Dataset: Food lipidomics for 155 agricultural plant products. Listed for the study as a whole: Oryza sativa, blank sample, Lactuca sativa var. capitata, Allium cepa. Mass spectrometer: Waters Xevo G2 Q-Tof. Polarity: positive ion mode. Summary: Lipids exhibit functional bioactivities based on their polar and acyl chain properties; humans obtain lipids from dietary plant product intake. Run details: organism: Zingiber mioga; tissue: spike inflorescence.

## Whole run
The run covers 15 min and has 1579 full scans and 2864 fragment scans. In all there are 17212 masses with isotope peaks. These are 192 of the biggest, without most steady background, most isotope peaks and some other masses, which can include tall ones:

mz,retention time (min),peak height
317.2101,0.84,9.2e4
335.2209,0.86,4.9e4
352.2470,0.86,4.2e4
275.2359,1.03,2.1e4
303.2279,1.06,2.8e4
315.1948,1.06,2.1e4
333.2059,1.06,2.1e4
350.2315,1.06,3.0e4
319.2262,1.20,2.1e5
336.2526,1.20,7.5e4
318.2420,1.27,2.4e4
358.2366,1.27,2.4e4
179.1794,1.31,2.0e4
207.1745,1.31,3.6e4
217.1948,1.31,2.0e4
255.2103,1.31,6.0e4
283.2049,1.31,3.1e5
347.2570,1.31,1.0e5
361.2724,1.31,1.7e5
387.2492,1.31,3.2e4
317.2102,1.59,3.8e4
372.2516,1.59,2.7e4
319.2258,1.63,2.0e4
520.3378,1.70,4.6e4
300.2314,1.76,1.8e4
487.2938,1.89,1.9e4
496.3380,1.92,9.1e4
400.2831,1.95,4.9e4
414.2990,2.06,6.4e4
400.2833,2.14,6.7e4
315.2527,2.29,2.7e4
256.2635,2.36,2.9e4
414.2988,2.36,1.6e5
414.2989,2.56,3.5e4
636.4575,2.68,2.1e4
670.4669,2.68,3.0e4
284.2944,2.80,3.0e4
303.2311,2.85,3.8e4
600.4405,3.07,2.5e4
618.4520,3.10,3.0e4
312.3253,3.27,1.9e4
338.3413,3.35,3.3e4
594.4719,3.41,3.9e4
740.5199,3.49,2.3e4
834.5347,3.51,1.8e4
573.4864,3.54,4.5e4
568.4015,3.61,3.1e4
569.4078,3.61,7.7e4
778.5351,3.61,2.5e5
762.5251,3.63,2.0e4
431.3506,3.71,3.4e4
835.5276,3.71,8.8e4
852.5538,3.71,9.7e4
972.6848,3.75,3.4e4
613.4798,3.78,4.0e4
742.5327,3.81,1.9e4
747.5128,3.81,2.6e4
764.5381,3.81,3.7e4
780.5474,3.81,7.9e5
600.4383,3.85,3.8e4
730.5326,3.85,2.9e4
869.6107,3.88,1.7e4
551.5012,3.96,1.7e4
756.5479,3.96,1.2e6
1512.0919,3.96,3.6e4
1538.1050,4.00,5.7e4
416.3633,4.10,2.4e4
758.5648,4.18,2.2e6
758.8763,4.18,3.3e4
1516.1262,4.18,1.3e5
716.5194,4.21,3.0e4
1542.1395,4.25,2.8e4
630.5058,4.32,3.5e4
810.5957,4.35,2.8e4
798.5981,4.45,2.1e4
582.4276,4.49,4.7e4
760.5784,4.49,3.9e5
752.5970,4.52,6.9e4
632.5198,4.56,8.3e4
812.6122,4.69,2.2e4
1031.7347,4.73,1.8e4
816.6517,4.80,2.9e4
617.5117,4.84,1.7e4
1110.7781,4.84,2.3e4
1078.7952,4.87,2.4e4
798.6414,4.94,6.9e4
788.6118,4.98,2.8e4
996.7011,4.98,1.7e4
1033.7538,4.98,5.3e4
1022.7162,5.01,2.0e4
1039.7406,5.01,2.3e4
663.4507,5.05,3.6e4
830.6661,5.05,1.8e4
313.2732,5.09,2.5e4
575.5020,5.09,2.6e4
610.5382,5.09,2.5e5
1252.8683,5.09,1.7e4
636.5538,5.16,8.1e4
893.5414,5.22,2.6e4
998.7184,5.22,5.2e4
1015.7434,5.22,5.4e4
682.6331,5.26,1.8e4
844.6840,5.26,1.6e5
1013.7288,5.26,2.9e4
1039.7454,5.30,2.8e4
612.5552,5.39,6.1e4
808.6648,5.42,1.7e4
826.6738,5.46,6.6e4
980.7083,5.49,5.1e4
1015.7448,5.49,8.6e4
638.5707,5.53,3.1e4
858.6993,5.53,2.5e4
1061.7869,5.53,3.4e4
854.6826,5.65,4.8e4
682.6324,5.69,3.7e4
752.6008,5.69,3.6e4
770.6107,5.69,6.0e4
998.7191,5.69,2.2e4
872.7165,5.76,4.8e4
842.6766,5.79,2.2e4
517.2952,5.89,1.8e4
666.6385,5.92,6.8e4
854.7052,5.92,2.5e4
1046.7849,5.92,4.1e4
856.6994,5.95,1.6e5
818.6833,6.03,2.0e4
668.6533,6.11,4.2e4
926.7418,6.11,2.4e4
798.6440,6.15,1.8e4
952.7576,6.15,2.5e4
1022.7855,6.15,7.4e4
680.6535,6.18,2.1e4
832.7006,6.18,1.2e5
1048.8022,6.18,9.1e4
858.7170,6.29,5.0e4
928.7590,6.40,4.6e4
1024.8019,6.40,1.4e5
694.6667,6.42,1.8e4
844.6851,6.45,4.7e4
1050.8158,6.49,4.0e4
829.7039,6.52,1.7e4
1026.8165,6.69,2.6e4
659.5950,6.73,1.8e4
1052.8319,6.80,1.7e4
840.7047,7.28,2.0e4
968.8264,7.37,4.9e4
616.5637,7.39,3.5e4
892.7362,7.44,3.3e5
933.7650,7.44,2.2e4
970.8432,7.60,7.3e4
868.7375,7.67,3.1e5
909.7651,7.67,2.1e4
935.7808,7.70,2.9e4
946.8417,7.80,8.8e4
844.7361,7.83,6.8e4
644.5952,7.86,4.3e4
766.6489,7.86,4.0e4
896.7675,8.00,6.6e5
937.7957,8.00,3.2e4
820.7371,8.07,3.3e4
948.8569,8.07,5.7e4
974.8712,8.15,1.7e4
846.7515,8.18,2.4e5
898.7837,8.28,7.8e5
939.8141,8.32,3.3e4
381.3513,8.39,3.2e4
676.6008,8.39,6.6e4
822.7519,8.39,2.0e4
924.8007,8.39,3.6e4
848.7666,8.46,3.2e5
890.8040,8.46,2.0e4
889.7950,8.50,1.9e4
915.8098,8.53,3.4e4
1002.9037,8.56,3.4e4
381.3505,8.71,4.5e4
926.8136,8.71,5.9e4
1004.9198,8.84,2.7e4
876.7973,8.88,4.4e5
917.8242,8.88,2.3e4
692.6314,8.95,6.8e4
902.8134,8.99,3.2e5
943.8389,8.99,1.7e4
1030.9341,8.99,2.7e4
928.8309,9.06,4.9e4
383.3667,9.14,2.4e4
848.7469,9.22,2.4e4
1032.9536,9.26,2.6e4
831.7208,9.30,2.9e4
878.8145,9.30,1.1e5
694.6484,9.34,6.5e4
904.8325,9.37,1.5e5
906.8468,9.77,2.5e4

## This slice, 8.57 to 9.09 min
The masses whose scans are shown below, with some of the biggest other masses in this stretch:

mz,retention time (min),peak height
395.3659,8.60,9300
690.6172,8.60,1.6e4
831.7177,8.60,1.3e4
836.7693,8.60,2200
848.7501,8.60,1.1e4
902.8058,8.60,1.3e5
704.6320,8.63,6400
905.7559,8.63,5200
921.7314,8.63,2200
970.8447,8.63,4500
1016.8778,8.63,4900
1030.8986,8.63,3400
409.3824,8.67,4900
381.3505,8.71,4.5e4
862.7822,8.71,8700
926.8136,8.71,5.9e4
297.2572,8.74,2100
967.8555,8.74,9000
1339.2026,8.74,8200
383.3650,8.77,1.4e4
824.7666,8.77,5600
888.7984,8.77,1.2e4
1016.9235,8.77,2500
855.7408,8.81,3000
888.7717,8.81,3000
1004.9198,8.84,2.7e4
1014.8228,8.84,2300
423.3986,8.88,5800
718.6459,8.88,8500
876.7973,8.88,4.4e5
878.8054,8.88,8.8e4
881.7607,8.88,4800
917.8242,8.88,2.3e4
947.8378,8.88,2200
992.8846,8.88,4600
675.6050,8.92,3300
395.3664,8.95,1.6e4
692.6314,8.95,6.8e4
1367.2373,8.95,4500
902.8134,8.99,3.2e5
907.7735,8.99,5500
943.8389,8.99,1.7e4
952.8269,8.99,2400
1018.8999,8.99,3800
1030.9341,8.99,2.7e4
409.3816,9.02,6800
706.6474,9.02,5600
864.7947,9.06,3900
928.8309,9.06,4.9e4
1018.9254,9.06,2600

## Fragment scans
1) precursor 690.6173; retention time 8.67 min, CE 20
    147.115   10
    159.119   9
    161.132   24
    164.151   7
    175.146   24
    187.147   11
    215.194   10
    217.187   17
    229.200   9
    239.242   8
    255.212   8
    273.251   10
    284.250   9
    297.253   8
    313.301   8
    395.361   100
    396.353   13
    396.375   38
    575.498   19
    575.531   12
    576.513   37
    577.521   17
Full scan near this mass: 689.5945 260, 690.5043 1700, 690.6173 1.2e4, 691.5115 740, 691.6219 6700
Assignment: Ion formula probably C47H80NO2+. Much of the strong signal is not assigned to this ion.

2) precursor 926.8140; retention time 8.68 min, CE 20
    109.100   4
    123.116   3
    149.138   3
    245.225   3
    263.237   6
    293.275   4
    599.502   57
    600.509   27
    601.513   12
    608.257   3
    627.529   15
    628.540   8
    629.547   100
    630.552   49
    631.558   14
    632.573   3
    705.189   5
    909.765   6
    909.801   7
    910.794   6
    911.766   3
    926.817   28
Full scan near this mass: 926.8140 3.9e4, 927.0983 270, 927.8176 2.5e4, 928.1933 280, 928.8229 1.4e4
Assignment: [M+NH4]+ of TG 56:5, C59H104O6 (rule-based lipid annotation).
Peak assignments:
  263.237 C18H31O+
  599.502 C39H67O4+
  629.547 C41H73O4+
  926.817 C59H108NO6+ precursor

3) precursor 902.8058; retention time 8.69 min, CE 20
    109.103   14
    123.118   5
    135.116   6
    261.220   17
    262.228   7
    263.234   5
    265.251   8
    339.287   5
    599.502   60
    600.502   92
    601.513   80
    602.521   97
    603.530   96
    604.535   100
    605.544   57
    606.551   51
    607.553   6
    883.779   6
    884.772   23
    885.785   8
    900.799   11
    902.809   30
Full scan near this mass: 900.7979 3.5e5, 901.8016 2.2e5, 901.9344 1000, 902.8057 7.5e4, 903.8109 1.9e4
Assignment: The ion is C57H106NO6+. The selected precursor is its M+2 isotope peak.

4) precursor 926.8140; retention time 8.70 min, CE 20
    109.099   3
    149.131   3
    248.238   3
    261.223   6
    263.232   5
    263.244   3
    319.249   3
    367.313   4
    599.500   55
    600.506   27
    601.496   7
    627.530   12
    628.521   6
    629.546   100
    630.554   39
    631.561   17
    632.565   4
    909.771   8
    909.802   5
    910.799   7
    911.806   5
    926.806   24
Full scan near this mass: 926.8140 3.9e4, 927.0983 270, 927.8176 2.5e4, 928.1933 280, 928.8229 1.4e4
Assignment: Level 3: TG 56:5 | C59H104O6 | [M+NH4]+.
Peak assignments:
  599.500 C39H67O4+
  926.806 C59H108NO6+ precursor

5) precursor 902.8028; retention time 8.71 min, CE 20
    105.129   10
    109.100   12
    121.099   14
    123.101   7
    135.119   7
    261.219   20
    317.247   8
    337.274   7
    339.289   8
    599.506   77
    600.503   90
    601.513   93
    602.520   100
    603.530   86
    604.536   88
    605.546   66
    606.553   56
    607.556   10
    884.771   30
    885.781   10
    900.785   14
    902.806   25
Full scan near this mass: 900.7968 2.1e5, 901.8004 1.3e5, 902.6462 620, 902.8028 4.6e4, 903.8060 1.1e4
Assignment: The ion is C57H106NO6+. The selected precursor is its M+2 isotope peak.

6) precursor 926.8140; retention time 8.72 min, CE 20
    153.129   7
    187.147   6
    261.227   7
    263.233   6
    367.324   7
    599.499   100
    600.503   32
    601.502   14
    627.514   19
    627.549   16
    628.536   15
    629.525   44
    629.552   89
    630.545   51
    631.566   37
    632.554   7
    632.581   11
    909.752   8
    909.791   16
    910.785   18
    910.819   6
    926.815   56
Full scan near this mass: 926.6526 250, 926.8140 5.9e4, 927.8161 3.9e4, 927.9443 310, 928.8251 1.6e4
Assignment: The ion is C59H108NO6+. This scan alone may not settle the call.

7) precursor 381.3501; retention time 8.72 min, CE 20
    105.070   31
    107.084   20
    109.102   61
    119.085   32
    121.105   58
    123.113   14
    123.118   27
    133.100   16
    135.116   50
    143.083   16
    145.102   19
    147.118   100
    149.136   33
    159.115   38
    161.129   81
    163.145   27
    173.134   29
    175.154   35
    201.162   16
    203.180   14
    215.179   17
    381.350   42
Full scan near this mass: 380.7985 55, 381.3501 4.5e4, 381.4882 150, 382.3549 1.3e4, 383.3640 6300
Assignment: Ion formula probably C28H45+. The call may need more than this one scan.

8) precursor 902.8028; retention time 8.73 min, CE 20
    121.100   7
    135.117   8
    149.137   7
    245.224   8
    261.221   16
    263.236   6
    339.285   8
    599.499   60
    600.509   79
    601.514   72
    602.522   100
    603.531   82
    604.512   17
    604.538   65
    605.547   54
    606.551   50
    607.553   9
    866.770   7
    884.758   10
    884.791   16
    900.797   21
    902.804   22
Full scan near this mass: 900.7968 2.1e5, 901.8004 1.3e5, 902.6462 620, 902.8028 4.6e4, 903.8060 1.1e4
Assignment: The ion is C57H106NO6+. The selected precursor is its M+2 isotope peak.

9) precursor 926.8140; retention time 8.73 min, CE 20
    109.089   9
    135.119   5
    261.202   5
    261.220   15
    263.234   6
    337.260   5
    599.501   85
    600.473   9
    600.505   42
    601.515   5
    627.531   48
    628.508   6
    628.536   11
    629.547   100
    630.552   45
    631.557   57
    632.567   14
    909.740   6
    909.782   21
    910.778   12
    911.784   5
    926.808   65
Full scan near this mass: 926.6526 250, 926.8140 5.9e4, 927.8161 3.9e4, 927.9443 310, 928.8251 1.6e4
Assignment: Level 4: C59H108NO6+.
Peak assignments:
  261.220 C18H29O+
  599.501 C39H67O4+
  629.547 C41H73O4+
  926.808 C59H108NO6+ precursor

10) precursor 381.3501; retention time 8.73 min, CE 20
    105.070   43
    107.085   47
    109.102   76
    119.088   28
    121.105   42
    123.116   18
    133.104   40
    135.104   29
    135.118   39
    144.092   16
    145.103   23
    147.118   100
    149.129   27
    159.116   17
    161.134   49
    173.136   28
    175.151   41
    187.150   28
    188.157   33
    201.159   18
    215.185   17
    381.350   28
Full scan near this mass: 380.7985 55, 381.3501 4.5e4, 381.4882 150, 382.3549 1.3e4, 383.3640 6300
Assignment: Fragments with one fitting formula: 159.116 C12H15+, 147.118 C11H15+, 109.102 C8H13+, 107.085 C8H11+, 105.070 C8H9+.

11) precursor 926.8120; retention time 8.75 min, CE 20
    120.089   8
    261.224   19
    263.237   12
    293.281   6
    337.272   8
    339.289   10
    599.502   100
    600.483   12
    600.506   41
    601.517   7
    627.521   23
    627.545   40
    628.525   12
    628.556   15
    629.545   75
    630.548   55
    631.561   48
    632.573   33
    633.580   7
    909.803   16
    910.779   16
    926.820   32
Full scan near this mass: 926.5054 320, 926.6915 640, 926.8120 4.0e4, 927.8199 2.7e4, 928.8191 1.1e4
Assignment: The ion is C59H108NO6+.
Peak assignments:
  263.237 C18H31O+
  337.272 C21H37O3+
  339.289 C21H39O3+
  599.502 C39H67O4+
  601.517 C39H69O4+
  627.521 C40H69NO4+•
  630.548 C40H72NO4+
  632.573 C41H76O4+•
  926.820 C59H108NO6+ precursor

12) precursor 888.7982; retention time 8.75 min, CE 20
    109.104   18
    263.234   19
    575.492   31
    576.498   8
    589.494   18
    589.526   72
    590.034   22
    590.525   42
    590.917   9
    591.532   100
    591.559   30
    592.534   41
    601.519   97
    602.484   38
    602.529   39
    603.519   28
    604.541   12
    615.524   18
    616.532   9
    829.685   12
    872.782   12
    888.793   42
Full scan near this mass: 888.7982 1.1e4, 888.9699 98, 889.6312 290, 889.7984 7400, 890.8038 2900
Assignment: The ion is C56H106NO6+. Class: Glycerolipids.
Peak assignments:
  575.492 C36H65NO4+•
  590.525 C38H70O4+•
  591.532 C38H71O4+
  601.519 C39H69O4+
  602.529 C39H70O4+•
  604.541 C39H72O4+•
  615.524 C39H69NO4+•
  616.532 C39H70NO4+
  872.782 C56H104O6+•
  888.793 C56H106NO6+ precursor

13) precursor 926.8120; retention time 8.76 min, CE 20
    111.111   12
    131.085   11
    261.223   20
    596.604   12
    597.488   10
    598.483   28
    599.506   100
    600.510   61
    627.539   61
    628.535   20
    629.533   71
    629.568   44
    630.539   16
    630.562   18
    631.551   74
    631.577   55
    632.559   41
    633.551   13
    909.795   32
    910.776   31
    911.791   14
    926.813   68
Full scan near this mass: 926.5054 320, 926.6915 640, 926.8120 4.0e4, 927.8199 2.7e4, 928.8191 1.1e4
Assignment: The ion is C59H108NO6+.
Peak assignments:
  131.085 C10H11+
  597.488 C39H65O4+
  598.483 C38H64NO4+
  599.506 C39H67O4+
  600.510 C39H68O4+•
  629.568 C38H77O6+
  631.551 C40H73NO4+•
  632.559 C40H74NO4+
  909.795 C59H105O6+ loss of NH3
  911.791 C58H105NO6+•
  926.813 C59H108NO6+ precursor

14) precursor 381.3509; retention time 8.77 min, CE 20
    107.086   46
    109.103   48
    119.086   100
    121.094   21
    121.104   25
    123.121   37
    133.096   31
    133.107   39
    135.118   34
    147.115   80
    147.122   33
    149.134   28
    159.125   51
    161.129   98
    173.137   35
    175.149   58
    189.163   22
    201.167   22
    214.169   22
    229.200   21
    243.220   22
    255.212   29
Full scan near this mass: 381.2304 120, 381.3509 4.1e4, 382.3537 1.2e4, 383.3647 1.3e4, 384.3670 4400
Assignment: Fragments with one fitting formula: 135.118 C10H15+, 119.086 C9H11+, 107.086 C8H11+.

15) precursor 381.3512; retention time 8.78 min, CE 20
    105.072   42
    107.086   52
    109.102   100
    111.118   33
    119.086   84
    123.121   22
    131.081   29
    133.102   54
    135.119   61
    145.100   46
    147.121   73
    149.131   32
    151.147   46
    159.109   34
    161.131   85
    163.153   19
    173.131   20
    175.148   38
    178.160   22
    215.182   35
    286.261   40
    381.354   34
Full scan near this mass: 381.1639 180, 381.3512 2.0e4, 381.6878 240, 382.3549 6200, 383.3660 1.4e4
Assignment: Ion formula probably C28H45+. The call may need more than this one scan. Much of the strong signal is not assigned to this ion.

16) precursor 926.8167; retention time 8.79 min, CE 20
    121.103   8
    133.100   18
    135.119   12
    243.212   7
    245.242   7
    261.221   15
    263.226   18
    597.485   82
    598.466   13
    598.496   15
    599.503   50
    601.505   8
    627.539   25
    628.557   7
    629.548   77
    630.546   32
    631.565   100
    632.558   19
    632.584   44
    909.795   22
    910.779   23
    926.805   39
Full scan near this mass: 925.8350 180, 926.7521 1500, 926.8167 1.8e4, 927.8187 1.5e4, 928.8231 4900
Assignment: The ion is C59H108NO6+.
Peak assignments:
  133.100 C10H13+
  243.212 C18H27+
  261.221 C18H29O+
  597.485 C39H65O4+
  598.496 C39H66O4+•
  599.503 C39H67O4+
  629.548 C41H73O4+
  630.546 C40H72NO4+
  631.565 C41H75O4+
  632.558 C40H74NO4+
  632.584 C37H78NO6+
  909.795 C59H105O6+ loss of NH3

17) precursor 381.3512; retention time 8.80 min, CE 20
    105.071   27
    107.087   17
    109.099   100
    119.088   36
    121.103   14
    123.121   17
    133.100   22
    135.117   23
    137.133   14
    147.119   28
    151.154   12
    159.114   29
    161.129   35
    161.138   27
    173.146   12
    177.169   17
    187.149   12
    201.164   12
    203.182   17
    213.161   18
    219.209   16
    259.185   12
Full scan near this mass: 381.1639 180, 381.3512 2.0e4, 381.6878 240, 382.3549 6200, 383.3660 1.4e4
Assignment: Ion formula probably C28H45+. Much of the strong signal is not assigned to this ion.

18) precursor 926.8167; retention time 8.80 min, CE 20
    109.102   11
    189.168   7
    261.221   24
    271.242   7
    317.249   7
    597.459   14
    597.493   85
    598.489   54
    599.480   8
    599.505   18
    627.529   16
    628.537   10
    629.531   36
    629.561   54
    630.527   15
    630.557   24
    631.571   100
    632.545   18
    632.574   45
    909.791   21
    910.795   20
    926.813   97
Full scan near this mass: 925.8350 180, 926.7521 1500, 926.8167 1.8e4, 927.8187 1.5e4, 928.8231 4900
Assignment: The ion is C59H108NO6+. This scan alone may not settle the call.
Peak assignments:
  109.102 C8H13+
  261.221 C18H29O+
  271.242 C20H31+
  317.249 C21H33O2+
  599.505 C39H67O4+
  630.557 C41H74O4+•
  909.791 C59H105O6+ loss of NH3
  910.795 C59H106O6+•
  926.813 C59H108NO6+ precursor

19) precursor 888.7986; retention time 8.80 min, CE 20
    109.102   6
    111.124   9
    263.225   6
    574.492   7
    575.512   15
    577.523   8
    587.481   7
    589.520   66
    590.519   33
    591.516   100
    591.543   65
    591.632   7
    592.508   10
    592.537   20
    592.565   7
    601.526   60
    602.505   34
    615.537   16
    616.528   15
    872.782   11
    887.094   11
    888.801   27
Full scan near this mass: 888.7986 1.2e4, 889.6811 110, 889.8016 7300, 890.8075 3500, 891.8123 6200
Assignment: The ion is C56H106NO6+. This scan alone may not settle the call.

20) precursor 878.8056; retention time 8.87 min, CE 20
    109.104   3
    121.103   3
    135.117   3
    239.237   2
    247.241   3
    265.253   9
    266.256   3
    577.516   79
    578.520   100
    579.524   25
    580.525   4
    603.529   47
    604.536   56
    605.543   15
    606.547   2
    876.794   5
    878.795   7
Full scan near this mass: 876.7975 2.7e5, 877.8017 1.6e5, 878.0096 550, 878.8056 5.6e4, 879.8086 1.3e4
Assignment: The ion is C55H106NO6+. The selected precursor is its M+2 isotope peak.

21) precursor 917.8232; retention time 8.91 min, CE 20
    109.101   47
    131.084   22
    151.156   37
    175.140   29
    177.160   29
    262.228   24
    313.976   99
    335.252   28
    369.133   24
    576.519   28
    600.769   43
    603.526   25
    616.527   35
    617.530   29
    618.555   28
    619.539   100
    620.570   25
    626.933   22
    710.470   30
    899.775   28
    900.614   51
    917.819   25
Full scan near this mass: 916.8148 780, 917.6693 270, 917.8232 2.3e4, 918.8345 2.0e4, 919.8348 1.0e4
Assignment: The ion is C57H109N2O6+. Another ion of the same compound would help confirm this.

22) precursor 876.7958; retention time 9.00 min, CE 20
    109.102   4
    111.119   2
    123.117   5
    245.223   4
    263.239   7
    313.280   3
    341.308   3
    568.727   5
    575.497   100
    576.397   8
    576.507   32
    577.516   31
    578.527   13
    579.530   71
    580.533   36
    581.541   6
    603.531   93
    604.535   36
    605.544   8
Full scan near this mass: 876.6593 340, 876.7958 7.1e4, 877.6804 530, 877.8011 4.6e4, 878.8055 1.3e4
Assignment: The ion is C55H106NO6+. This scan alone may not settle the call.

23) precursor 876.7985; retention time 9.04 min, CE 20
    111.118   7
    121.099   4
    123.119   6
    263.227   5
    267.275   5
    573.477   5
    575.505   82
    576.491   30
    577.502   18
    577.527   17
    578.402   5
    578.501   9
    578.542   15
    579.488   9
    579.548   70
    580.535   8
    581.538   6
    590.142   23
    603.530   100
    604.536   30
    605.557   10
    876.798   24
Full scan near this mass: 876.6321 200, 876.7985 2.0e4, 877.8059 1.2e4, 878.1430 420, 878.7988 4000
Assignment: The ion is C55H106NO6+. This scan alone may not settle the call.

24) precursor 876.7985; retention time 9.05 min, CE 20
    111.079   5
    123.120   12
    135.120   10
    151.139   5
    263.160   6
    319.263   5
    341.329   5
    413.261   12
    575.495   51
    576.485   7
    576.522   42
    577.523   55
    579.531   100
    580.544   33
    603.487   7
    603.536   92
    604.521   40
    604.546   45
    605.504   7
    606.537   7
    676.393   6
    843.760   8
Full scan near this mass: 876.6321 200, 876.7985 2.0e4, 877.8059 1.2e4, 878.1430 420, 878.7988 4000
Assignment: The ion is C55H106NO6+. Class: Glycerolipids. This scan alone may not settle the call.
Peak assignments:
  111.079 C7H11O+
  319.263 C21H35O2+
  576.522 C33H70NO6+
  579.531 C37H71O4+
  603.536 C39H71O4+

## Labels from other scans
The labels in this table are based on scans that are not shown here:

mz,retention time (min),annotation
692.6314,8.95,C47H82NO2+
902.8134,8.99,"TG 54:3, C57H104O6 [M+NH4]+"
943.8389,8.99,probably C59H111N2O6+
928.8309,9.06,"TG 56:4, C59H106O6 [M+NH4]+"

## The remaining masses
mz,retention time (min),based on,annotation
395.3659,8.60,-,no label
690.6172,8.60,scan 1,tentatively C47H80NO2+ (the spectrum may be mixed)
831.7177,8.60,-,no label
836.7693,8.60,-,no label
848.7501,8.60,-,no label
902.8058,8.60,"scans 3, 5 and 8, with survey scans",probably an isotope peak of 900.7983
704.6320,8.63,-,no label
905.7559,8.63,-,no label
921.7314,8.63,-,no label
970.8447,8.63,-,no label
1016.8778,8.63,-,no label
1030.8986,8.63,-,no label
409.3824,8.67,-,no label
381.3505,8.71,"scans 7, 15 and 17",tentatively C28H45+
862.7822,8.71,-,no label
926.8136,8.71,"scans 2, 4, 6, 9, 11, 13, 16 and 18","TG 56:5, C59H104O6 [M+NH4]+"
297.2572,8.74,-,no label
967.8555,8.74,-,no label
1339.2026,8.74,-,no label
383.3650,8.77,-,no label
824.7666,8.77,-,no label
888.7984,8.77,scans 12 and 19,C56H106NO6+
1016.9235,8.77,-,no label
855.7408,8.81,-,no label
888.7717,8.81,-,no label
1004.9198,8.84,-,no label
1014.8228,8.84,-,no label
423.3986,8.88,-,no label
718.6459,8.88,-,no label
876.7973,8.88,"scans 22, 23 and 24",probably C55H106NO6+
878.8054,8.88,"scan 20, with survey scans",probably an isotope peak of 876.7973
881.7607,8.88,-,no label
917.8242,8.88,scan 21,probably C57H109N2O6+
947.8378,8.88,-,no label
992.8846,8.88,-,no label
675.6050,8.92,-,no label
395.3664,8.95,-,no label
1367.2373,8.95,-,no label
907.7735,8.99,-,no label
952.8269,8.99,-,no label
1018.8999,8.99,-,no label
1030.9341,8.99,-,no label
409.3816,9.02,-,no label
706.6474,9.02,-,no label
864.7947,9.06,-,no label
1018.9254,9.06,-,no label